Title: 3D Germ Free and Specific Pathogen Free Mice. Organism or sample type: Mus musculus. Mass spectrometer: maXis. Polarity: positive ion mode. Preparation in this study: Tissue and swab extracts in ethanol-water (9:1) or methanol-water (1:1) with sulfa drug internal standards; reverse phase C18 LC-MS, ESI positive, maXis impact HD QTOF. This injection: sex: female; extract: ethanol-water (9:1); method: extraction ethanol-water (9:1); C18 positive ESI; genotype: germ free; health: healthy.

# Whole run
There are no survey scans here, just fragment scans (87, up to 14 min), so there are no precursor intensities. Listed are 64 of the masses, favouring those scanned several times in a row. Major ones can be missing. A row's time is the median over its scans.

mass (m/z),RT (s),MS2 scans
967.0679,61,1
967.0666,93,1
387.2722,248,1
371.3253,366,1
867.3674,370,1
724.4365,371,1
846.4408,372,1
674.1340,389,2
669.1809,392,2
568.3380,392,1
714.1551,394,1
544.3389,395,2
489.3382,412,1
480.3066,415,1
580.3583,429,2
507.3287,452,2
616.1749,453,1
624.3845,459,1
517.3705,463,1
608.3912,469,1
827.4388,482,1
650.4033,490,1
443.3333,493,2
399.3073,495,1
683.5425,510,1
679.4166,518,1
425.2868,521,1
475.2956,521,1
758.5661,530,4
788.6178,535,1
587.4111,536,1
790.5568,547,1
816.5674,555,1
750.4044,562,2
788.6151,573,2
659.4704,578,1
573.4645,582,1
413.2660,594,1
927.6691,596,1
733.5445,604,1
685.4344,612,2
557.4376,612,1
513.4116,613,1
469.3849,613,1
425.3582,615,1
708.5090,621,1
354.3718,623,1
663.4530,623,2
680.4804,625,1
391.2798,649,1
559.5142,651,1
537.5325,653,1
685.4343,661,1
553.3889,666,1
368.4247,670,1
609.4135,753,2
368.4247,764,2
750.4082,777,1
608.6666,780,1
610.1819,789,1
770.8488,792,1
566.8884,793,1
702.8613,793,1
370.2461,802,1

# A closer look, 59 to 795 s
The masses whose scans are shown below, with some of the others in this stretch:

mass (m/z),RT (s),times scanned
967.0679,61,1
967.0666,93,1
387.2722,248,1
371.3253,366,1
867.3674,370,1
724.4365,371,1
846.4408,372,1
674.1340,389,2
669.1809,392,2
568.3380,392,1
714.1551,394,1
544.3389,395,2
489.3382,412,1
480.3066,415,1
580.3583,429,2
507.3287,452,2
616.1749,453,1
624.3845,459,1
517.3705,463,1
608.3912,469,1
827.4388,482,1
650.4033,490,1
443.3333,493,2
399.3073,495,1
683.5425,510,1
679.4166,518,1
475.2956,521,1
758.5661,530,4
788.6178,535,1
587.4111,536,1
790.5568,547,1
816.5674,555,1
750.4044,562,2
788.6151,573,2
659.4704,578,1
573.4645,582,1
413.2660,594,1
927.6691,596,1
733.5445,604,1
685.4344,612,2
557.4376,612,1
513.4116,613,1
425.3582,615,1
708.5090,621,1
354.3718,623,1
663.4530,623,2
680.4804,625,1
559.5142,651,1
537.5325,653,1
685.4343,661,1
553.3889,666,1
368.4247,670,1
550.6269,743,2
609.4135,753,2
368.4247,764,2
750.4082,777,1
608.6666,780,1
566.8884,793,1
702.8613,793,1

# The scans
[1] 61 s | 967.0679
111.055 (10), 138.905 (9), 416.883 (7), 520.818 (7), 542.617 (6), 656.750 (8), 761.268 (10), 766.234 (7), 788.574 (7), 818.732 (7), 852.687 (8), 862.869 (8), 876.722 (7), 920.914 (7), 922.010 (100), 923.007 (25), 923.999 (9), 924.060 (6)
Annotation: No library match. No confident formula. Neutral losses: C2H7N to 922.010. By mass alone: 111.055 C5H7N2O+.

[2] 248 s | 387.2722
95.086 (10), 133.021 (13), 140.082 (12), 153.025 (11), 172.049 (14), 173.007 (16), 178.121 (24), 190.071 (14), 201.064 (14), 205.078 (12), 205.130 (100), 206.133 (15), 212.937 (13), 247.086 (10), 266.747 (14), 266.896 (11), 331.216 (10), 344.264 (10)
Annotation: Best ion formula, uncertain: C20H36N4NaO2+. This scan alone may not settle the call.

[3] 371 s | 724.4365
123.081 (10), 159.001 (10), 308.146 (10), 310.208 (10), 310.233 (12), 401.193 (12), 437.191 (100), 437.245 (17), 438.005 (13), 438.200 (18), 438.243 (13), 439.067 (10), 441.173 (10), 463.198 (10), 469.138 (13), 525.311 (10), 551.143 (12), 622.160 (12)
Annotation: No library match. No confident formula. By mass alone: 123.081 C8H11O+.

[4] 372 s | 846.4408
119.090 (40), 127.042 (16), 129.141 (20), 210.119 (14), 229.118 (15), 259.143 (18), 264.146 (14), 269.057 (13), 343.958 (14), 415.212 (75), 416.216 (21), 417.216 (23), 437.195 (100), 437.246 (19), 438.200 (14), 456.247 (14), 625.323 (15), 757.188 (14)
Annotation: Best ion formula, uncertain: C48H64NO12+. This ion alone may not settle the call.

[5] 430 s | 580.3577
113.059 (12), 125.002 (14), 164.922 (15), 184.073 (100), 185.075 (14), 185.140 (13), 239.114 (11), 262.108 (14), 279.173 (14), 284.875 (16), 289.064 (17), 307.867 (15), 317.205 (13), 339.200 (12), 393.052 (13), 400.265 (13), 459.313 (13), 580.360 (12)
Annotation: Best ion formula, uncertain: C28H55NO9P+. This scan alone may not settle the call.

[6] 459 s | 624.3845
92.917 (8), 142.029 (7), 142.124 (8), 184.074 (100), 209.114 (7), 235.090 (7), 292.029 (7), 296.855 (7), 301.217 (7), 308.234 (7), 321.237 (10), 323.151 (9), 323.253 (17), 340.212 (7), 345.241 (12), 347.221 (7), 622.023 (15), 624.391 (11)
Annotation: Best ion formula, uncertain: C30H59NO10P+. This scan alone may not settle the call. Estimated probability 0.69.
Peaks: m/z 184.074 C5H15NO4P+ | m/z 301.217 C20H29O2+ | m/z 308.234 C15H35NO3P+ | m/z 340.212 C18H30NO5+ | m/z 624.391 C30H59NO10P+ (precursor)

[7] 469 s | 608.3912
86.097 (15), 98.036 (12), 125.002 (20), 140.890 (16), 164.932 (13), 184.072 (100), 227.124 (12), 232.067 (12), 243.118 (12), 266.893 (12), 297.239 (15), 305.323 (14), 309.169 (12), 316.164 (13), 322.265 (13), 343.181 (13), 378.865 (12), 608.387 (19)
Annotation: Best ion formula, uncertain: C30H59NO9P+.

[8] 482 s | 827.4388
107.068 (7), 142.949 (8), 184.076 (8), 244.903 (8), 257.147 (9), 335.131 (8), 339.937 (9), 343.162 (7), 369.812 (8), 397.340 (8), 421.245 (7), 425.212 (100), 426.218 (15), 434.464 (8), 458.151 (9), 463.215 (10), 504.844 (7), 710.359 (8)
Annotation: Best ion formula, uncertain: C40H68NaO16+. This scan alone may not settle the call. Estimated probability 0.80.
Peaks: m/z 335.131 C12H24NaO9+ | m/z 421.245 C20H37O9+

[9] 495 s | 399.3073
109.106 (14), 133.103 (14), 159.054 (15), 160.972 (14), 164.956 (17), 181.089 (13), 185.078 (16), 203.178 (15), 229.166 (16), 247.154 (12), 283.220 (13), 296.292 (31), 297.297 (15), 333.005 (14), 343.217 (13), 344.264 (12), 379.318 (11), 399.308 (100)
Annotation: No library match. No confident formula.

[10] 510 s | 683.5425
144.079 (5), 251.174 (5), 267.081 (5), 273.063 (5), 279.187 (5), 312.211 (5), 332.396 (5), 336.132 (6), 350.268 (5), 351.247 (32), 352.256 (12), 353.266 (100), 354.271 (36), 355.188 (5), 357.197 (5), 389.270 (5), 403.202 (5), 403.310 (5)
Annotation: Ion formula C38H76NaO8+; adduct and structure open. This scan alone may not settle the call. Estimated probability 0.93.
Peaks: m/z 353.266 C19H38NaO4+

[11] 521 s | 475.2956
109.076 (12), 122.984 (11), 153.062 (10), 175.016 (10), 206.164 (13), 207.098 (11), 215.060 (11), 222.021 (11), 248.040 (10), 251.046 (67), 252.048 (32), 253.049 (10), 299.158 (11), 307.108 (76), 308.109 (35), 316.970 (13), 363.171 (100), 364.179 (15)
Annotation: Best ion formula, uncertain: C28H44O4P+. Estimated probability 0.60.
Peaks: m/z 122.984 C2H4O4P+ | m/z 175.016 C6H8O4P+ | m/z 251.046 C12H12O4P+ | m/z 307.108 C16H20O4P+ | m/z 363.171 C20H28O4P+ | m/z 364.179 C20H29O4P+•
Structure candidates for C28H43O4P [M+H]+, most likely first: CC(C)(C)CC(C)(C)c1ccc(OP(=O)(O)Oc2ccc(C(C)(C)CC(C)(C)C)cc2)cc1: 21% | bis(4-tert-butylphenyl) 2-ethylhexyl phosphate, CCCCC(CC)COP(=O)(Oc1ccc(C(C)(C)C)cc1)Oc1ccc(C(C)(C)C)cc1: 7% | bis(2,4-ditert-butylphenyl) hydrogen phosphate, CC(C)(C)c1ccc(OP(=O)(O)Oc2ccc(C(C)(C)C)cc2C(C)(C)C)c(C(C)(C)C)c1: 7% | 2-hexyldecyl diphenyl phosphate, CCCCCCCCC(CCCCCC)COP(=O)(Oc1ccccc1)Oc1ccccc1: 5% | bis(4-octylphenyl) hydrogen phosphate, CCCCCCCCc1ccc(OP(=O)(O)Oc2ccc(CCCCCCCC)cc2)cc1: 4% | none of these: 56%

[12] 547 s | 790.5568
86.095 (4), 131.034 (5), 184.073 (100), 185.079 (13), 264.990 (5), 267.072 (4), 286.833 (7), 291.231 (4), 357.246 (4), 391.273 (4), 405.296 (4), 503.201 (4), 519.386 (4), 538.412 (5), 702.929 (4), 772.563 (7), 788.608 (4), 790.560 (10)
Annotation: C42H81NO10P+; most likely C42H80NO10P as [M+H]+. No structure assigned. Estimated probability 0.79.
Peaks: m/z 131.034 C5H7O4+ | m/z 184.073 C5H15NO4P+ | m/z 264.990 C11H6O6P+ | m/z 291.231 C19H31O2+ | m/z 538.412 C31H56NO6+ | m/z 790.560 C42H81NO10P+ (precursor)

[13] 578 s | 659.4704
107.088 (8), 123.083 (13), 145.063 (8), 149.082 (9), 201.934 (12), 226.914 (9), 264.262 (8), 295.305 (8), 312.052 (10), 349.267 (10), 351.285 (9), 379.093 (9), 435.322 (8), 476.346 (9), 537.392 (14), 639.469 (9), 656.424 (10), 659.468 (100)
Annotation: Best ion formula, uncertain: C34H68NaO10+. This ion alone may not settle the call.

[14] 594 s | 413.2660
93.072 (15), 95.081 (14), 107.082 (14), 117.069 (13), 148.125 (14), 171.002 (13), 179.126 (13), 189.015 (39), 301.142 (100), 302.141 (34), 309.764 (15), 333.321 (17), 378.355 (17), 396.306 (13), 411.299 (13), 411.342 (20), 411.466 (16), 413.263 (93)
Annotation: [M+Na]+ of C24H38O4; a weak lead is Dioctyl Phthalate, CCCCCCCCOC(=O)c1ccccc1C(=O)OCCCCCCCC or something close to it.

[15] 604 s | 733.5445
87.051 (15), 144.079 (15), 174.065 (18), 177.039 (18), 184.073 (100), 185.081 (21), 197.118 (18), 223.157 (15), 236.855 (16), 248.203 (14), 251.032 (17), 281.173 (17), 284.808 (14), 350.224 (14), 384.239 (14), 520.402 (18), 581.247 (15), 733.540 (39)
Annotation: Best ion formula, uncertain: C39H78N2O8P+.
Peaks: m/z 184.073 C5H15NO4P+ | m/z 185.081 C9H13O4+ | m/z 197.118 C11H17O3+ | m/z 251.032 C8H12O7P+ | m/z 281.173 C16H25O4+

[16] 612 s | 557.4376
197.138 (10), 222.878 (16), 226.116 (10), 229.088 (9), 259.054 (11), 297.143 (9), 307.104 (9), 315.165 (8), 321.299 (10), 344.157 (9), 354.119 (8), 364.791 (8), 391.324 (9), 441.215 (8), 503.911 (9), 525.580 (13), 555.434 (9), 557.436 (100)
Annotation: Best ion formula, uncertain: C30H62NaO7+. This ion alone may not settle the call.

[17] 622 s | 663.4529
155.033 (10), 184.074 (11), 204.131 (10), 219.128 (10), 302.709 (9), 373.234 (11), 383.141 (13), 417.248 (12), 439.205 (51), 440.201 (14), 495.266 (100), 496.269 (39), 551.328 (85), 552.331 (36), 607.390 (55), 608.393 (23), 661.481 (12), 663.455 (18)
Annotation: [M+H]+ of C42H63O4P; a weak lead is Tris(2,4-di-tert-butylphenyl)phosphate, CC(C)(C)c1ccc(OP(=O)(Oc2ccc(C(C)(C)C)cc2C(C)(C)C)Oc2ccc(C(C)(C)C)cc2C(C)(C)C)c(C(C)(C)C)c1 or something close to it. Estimated probability 0.58.
Peaks: m/z 383.141 C22H24O4P+ | m/z 439.205 C26H32O4P+ | m/z 495.266 C30H40O4P+ | m/z 551.328 C34H48O4P+ | m/z 607.390 C38H56O4P+ (loss of C4H8) | m/z 663.455 C42H64O4P+ (precursor)
Structure candidates for C42H63O4P [M+H]+, most likely first: Tris(2,4-di-tert-butylphenyl)phosphate, CC(C)(C)c1ccc(OP(=O)(Oc2ccc(C(C)(C)C)cc2C(C)(C)C)Oc2ccc(C(C)(C)C)cc2C(C)(C)C)c(C(C)(C)C)c1: 20% | tris(2,5-ditert-butylphenyl) phosphate, CC(C)(C)c1ccc(C(C)(C)C)c(OP(=O)(Oc2cc(C(C)(C)C)ccc2C(C)(C)C)Oc2cc(C(C)(C)C)ccc2C(C)(C)C)c1: 3% | tris(2,6-ditert-butylphenyl) phosphate, CC(C)(C)c1cccc(C(C)(C)C)c1OP(=O)(Oc1c(C(C)(C)C)cccc1C(C)(C)C)Oc1c(C(C)(C)C)cccc1C(C)(C)C: 3% | none of these: 74%

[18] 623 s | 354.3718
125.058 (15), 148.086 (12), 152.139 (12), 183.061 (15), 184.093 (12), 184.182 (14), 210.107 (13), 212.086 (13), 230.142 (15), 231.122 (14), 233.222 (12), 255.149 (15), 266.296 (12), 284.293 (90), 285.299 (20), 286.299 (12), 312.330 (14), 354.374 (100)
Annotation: Best ion formula, uncertain: C23H48NO+. This scan alone may not settle the call. Much of the strong signal is not assigned to this ion.

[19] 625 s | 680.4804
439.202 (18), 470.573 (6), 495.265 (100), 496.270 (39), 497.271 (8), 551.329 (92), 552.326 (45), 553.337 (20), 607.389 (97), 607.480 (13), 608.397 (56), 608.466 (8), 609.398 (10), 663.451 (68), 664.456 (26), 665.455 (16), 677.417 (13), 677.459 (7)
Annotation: Comes out with scan 17, and together they fit one molecule, C42H63O4P, as [M+H]+ there and [M+NH4]+ here. That would make the ion C42H67NO4P+.
Peaks: m/z 439.202 C26H32O4P+ | m/z 495.265 C30H40O4P+ | m/z 551.329 C34H48O4P+ | m/z 552.326 C33H47NO4P+ | m/z 607.389 C38H56O4P+ (loss of C4H11N) | m/z 608.397 C38H57O4P+• | m/z 663.451 C42H64O4P+ (loss of NH3)

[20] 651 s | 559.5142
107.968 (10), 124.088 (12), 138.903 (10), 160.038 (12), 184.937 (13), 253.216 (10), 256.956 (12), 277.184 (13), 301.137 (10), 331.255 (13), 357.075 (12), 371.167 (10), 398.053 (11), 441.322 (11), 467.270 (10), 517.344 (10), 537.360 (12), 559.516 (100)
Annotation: Best ion formula, uncertain: C34H68N2NaO2+. This ion alone may not settle the call.

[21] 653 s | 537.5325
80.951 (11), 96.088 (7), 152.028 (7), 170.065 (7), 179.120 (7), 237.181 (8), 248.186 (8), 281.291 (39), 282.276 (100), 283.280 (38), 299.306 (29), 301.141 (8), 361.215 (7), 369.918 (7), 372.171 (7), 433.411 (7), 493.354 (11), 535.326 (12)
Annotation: Best ion formula, uncertain: C34H69N2O2+. This scan alone may not settle the call. Much of the strong signal is not assigned to this ion.

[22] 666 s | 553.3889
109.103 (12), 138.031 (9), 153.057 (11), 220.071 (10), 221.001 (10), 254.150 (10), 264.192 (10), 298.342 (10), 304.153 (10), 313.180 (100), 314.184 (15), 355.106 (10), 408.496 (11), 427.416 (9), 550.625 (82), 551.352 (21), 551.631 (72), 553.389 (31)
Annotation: Best ion formula, uncertain: C33H54NaO5+. This scan alone may not settle the call. Much of the strong signal is not assigned to this ion.

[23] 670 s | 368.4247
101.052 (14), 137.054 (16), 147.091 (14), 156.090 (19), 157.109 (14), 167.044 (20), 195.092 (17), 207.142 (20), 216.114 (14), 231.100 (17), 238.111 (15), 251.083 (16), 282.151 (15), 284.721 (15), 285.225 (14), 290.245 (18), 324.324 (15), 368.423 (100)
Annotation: Best ion formula, uncertain: C25H54N+. Much of the strong signal is not assigned to this ion.

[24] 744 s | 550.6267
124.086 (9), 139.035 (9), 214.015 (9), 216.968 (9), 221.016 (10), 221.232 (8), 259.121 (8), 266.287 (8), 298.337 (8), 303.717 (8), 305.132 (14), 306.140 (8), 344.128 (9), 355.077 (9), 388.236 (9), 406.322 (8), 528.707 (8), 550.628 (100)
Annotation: Best ion formula, uncertain: C38H80N+. This scan alone may not settle the call.

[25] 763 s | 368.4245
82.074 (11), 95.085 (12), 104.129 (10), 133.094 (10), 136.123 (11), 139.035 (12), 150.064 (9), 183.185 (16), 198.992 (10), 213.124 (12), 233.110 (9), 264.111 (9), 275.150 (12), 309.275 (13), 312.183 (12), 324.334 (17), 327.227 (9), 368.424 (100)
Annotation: Best ion formula, uncertain: C25H54N+. Much of the strong signal is not assigned to this ion.

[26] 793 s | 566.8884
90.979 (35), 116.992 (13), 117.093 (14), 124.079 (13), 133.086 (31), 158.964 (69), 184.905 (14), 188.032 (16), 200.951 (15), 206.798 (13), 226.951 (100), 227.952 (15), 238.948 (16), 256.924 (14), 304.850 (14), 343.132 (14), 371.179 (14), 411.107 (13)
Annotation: Likely salt cluster ion. This scan alone may not settle the call. Estimated probability 0.73.

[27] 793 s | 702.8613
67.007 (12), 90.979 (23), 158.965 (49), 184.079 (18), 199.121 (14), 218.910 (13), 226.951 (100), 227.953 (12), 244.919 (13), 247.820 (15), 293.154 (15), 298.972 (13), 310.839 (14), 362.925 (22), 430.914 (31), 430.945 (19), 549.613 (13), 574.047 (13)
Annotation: Likely salt cluster ion. This scan alone may not settle the call. Estimated probability 0.77.

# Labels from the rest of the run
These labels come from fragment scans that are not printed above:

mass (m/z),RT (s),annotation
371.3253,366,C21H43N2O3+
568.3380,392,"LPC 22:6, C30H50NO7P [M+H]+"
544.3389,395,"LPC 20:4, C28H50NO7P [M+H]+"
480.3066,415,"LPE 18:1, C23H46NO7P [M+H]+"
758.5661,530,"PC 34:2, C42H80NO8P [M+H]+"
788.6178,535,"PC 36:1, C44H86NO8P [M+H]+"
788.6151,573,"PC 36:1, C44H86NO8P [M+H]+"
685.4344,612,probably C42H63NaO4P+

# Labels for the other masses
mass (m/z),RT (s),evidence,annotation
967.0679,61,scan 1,not assigned
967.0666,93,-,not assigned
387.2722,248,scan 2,tentatively C20H36N4NaO2+
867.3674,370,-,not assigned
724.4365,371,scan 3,not assigned
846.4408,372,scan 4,tentatively C48H64NO12+
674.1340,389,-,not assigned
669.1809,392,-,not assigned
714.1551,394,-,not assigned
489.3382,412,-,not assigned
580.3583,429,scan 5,tentatively C28H55NO9P+
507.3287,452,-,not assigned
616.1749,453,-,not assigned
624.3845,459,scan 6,tentatively C30H59NO10P+
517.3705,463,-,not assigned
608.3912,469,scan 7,tentatively C30H59NO9P+
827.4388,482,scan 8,tentatively C40H68NaO16+
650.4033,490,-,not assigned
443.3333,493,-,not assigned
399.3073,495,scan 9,not assigned
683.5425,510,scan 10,probably C38H76NaO8+
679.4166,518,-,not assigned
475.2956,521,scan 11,tentatively C28H44O4P+
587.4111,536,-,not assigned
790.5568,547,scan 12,probably C42H80NO10P [M+H]+
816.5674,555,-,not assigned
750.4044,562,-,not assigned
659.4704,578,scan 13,tentatively C34H68NaO10+
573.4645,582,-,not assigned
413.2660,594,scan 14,"tentatively Dioctyl Phthalate or an isomer, C24H38O4 [M+Na]+, usually a lab contaminant"
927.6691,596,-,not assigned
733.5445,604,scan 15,tentatively C39H78N2O8P+
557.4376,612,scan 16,tentatively C30H62NaO7+
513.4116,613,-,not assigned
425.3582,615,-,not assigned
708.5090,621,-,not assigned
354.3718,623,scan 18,tentatively C23H48NO+ (the spectrum may be mixed)
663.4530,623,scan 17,"tentatively Tris(2,4-di-tert-butylphenyl)phosphate or an isomer, C42H63O4P [M+H]+, usually a lab contaminant"
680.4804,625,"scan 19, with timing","probably [M+NH4]+ of the molecule that gives 663.4530 (tentatively Tris(2,4-di-tert-butylphenyl)phosphate or an isomer), usually a lab contaminant"
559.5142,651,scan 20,tentatively C34H68N2NaO2+
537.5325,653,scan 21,tentatively C34H69N2O2+ (the spectrum may be mixed)
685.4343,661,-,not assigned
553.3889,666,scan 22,tentatively C33H54NaO5+ (the spectrum may be mixed)
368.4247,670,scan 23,tentatively C25H54N+ (the spectrum may be mixed)
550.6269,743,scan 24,tentatively C38H80N+
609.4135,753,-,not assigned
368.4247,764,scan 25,tentatively C25H54N+ (the spectrum may be mixed)
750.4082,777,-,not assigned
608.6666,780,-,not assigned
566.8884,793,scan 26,probably a salt cluster ion
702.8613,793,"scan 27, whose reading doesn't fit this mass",not assigned

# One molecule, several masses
- At 623 s, 2 masses probably come from one molecule, tentatively Tris(2,4-di-tert-butylphenyl)phosphate or an isomer (C42H63O4P), usually a lab contaminant: 663.4530 [M+H]+ and 680.4804 [M+NH4]+.